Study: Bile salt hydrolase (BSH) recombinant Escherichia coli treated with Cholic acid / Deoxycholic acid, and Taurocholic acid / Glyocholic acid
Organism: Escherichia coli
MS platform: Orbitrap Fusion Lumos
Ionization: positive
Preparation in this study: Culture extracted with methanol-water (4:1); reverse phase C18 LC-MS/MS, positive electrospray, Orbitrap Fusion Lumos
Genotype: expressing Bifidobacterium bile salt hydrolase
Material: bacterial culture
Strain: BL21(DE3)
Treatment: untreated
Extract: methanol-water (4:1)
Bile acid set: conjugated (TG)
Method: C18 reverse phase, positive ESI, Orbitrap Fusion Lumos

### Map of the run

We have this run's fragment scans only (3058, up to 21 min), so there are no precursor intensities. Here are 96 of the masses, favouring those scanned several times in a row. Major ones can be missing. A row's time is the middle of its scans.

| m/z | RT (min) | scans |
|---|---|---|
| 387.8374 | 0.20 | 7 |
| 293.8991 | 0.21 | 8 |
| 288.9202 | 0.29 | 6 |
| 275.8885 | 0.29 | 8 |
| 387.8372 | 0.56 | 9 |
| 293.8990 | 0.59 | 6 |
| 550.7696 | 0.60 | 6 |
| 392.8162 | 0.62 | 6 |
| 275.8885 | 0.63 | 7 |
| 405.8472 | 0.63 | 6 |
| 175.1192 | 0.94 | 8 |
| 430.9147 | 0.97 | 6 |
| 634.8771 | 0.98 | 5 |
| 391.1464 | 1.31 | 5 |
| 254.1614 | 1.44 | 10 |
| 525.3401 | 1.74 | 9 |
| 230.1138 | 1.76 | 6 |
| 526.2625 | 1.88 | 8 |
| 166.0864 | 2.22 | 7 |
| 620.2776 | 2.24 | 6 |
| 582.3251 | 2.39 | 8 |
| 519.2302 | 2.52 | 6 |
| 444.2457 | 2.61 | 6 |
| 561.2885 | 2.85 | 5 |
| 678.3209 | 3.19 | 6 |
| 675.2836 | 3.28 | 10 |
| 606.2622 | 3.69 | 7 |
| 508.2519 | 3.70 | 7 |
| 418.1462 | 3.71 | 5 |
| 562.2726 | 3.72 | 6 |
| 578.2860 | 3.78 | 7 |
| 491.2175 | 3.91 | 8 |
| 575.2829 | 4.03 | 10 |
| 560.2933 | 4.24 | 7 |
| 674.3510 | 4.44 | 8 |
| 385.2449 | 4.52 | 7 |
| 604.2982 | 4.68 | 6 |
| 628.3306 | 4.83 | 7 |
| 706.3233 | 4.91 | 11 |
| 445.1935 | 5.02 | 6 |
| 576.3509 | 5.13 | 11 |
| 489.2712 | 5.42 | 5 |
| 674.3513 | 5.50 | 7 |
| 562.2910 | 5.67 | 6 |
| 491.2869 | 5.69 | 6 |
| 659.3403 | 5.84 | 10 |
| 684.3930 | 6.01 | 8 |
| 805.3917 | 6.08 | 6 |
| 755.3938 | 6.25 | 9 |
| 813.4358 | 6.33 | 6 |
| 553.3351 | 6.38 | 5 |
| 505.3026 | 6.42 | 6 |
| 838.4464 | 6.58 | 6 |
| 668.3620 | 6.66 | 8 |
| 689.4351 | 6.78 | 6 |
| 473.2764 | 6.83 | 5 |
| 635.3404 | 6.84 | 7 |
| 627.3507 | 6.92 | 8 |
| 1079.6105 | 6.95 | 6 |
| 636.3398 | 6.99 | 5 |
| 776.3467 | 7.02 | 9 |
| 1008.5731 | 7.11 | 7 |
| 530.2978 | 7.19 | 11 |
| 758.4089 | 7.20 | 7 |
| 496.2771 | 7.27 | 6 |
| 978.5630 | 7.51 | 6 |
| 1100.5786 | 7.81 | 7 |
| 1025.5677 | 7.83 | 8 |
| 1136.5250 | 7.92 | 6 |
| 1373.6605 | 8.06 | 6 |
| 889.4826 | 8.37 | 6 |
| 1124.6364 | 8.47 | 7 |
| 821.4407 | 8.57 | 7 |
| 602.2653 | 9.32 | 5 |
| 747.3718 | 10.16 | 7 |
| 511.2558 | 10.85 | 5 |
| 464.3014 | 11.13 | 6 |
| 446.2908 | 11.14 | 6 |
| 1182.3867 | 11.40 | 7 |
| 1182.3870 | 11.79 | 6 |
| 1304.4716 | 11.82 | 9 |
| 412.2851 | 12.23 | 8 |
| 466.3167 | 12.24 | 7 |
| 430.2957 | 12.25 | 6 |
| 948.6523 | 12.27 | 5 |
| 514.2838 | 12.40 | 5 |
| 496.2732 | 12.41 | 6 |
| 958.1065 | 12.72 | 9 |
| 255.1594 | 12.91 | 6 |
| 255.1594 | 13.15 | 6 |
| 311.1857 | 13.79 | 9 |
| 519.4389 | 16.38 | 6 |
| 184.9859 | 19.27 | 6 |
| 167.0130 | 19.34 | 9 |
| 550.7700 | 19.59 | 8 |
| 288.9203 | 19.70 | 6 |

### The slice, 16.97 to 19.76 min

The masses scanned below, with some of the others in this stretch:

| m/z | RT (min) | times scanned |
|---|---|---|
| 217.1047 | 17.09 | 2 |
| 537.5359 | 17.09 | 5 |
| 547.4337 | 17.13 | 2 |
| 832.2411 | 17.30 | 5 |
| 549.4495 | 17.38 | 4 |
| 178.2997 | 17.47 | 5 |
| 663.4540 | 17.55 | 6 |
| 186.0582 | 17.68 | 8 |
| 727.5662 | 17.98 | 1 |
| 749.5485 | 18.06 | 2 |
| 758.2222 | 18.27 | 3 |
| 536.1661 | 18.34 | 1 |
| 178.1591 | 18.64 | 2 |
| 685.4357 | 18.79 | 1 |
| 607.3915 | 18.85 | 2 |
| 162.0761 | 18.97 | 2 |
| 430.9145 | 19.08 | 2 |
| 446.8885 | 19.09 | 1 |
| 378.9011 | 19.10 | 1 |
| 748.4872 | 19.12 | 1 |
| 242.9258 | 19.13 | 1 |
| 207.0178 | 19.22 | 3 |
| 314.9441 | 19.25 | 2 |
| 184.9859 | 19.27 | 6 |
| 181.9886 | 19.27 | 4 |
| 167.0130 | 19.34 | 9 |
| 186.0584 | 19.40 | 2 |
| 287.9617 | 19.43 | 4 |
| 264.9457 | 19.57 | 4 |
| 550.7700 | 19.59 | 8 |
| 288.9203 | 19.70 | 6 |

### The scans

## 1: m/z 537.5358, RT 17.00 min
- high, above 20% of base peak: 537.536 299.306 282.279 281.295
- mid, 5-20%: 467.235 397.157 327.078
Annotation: C34H69N2O2+; most likely C34H68N2O2 as [M+H]+. No structure assigned. A better scan would help confirm this. Estimated probability 0.84.
Chance of each structure for C34H68N2O2 [M+H]+: N-[2-(hexadecanoylamino)ethyl]hexadecanamide, CCCCCCCCCCCCCCCC(=O)NCCNC(=O)CCCCCCCCCCCCCCC, p=0.31; 2-hexyl-N-[2-(2-hexyldecanoylamino)ethyl]decanamide, CCCCCCCCC(CCCCCC)C(=O)NCCNC(=O)C(CCCCCC)CCCCCCCC, p=0.03; none of these, p=0.66
Peak formulas, by exact mass: 537.536 = C34H69N2O2+ precursor; 299.306 = C18H39N2O+; 282.279 = C18H36NO+; 281.295 = C18H37N2+

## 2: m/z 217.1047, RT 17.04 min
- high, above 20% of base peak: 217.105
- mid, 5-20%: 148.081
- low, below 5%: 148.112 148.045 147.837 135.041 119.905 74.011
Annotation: No formula scored well. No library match.

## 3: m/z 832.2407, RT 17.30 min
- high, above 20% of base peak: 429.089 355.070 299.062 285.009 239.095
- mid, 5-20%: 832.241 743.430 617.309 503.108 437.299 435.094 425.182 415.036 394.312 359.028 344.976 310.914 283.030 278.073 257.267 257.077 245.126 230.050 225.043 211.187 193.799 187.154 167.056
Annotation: Reads as siloxane background ion. A better scan would help confirm this. Estimated probability 0.93.

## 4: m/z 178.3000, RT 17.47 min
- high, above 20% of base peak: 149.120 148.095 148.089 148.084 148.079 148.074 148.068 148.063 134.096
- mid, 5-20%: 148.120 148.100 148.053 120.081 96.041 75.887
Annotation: No formula scored well. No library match.

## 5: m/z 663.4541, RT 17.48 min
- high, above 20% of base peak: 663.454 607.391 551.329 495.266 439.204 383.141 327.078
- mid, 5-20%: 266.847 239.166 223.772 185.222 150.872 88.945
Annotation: Likely Tris(2,4-di-tert-butylphenyl)phosphate, CC(C)(C)c1ccc(OP(=O)(Oc2ccc(C(C)(C)C)cc2C(C)(C)C)Oc2ccc(C(C)(C)C)cc2C(C)(C)C)c(C(C)(C)C)c1 (C42H63O4P, [M+H]+). Estimated probability 0.76. Likely class: Organic phosphoric acids and derivatives.
Chance of each structure for C42H63O4P [M+H]+: Tris(2,4-di-tert-butylphenyl)phosphate, CC(C)(C)c1ccc(OP(=O)(Oc2ccc(C(C)(C)C)cc2C(C)(C)C)Oc2ccc(C(C)(C)C)cc2C(C)(C)C)c(C(C)(C)C)c1, p=0.76; tris(3,5-ditert-butylphenyl) phosphate, CC(C)(C)c1cc(OP(=O)(Oc2cc(C(C)(C)C)cc(C(C)(C)C)c2)Oc2cc(C(C)(C)C)cc(C(C)(C)C)c2)cc(C(C)(C)C)c1, p=0.04; none of these, p=0.20
Peak formulas, by exact mass: 663.454 = C42H64O4P+ precursor; 607.391 = C38H56O4P+ (C4H8 lost); 551.329 = C34H48O4P+ (C8H16 lost); 495.266 = C30H40O4P+ (C12H24 lost); 439.204 = C26H32O4P+; 383.141 = C22H24O4P+; 327.078 = C18H16O4P+

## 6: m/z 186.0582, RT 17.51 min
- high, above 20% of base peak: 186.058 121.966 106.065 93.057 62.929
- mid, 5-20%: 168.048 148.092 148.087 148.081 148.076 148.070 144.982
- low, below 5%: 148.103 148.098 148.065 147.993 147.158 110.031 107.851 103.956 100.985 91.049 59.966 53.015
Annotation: Reads as metal adduct ion. Estimated probability 0.51.

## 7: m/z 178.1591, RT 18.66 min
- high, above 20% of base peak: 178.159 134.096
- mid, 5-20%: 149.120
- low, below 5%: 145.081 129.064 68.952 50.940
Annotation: C12H20N+; most likely C12H19N as [M+H]+. No structure assigned. Estimated probability 0.96.
Peak formulas, by exact mass: 178.159 = C12H20N+ precursor; 149.120 = C10H15N+•; 134.096 = C9H12N+ (C3H8 lost)

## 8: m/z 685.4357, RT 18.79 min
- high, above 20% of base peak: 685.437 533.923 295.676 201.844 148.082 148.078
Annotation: Composition C42H63NaO4P+; not identified further. This ion alone may not settle the call. Much of the strong signal is not assigned to this ion.

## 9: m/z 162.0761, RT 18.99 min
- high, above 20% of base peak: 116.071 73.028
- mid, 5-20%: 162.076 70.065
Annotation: Composition C6H12NO4+; not identified further. Estimated probability 0.99.
Peak formulas, by exact mass: 162.076 = C6H12NO4+ precursor; 116.071 = C5H10NO2+ (CH2O2 lost); 73.028 = C3H5O2+ (C3H7NO2 lost); 70.065 = C4H8N+ (C2H4O4 lost)

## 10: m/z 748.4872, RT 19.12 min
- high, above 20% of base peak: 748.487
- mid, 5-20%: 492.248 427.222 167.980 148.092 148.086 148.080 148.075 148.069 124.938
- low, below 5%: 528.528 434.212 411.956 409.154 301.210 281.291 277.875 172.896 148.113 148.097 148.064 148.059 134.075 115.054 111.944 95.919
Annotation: Small ions: 115.054 C9H7+. No formula scored well. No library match.

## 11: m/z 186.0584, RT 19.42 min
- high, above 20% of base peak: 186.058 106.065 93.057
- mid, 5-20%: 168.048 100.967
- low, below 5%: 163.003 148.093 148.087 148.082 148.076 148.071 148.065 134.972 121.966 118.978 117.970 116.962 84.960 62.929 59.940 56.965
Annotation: C8H12NO2S+; most likely C8H11NO2S as [M+H]+. No structure assigned. Estimated probability 0.91. Likely class: Pyridines and derivatives.
Chance of each structure for C8H11NO2S [M+H]+: 3-(2-methylsulfonylethyl)pyridine, CS(=O)(=O)CCc1cccnc1, p=0.10; none of these, p=0.90
Peak formulas, by exact mass: 186.058 = C8H12NO2S+ precursor; 168.048 = C8H10NOS+ (H2O lost); 106.065 = C7H8N+ (CH4O2S lost); 93.057 = C6H7N+•

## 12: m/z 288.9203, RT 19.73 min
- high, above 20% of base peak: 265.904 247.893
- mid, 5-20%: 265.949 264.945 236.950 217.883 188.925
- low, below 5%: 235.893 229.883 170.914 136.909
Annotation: Reads as inorganic or metal-containing ion. Estimated probability 0.80.

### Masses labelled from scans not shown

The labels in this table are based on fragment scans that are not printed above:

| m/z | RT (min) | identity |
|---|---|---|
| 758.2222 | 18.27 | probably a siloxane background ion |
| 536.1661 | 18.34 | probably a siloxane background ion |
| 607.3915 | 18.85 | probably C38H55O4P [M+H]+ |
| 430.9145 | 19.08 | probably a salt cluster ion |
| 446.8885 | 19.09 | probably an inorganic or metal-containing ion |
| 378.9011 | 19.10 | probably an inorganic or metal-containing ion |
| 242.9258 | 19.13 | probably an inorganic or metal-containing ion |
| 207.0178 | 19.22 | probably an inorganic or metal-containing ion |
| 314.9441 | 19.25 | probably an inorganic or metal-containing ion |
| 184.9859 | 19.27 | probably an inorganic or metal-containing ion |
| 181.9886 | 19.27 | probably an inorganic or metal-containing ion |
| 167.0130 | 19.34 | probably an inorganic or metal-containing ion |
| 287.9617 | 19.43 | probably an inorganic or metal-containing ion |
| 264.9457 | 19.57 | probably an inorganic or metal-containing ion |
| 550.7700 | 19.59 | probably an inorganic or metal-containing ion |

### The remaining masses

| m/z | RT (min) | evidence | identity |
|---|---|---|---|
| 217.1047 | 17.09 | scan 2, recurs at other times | no label (perhaps background, or a peak's tail) |
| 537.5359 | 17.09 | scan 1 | probably C34H68N2O2 [M+H]+ |
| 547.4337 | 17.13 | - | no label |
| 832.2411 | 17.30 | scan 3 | probably a siloxane background ion |
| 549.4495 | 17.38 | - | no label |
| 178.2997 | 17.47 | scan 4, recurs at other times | no label (perhaps background, or a peak's tail) |
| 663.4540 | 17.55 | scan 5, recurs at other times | likely Tris(2,4-di-tert-butylphenyl)phosphate, C42H63O4P [M+H]+, usually a lab contaminant (perhaps background, or a peak's tail) |
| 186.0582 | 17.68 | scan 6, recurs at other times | probably a metal adduct ion (perhaps background, or a peak's tail) |
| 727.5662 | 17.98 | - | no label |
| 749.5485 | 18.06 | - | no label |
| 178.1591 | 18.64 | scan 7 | probably C12H19N [M+H]+ |
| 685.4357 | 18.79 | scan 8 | probably C42H63NaO4P+ (the spectrum may be mixed) |
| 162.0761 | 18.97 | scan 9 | C6H12NO4+ |
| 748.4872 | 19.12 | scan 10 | no label |
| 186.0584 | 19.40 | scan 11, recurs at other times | probably C8H11NO2S [M+H]+ (perhaps background, or a peak's tail) |
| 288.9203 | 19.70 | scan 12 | probably an inorganic or metal-containing ion |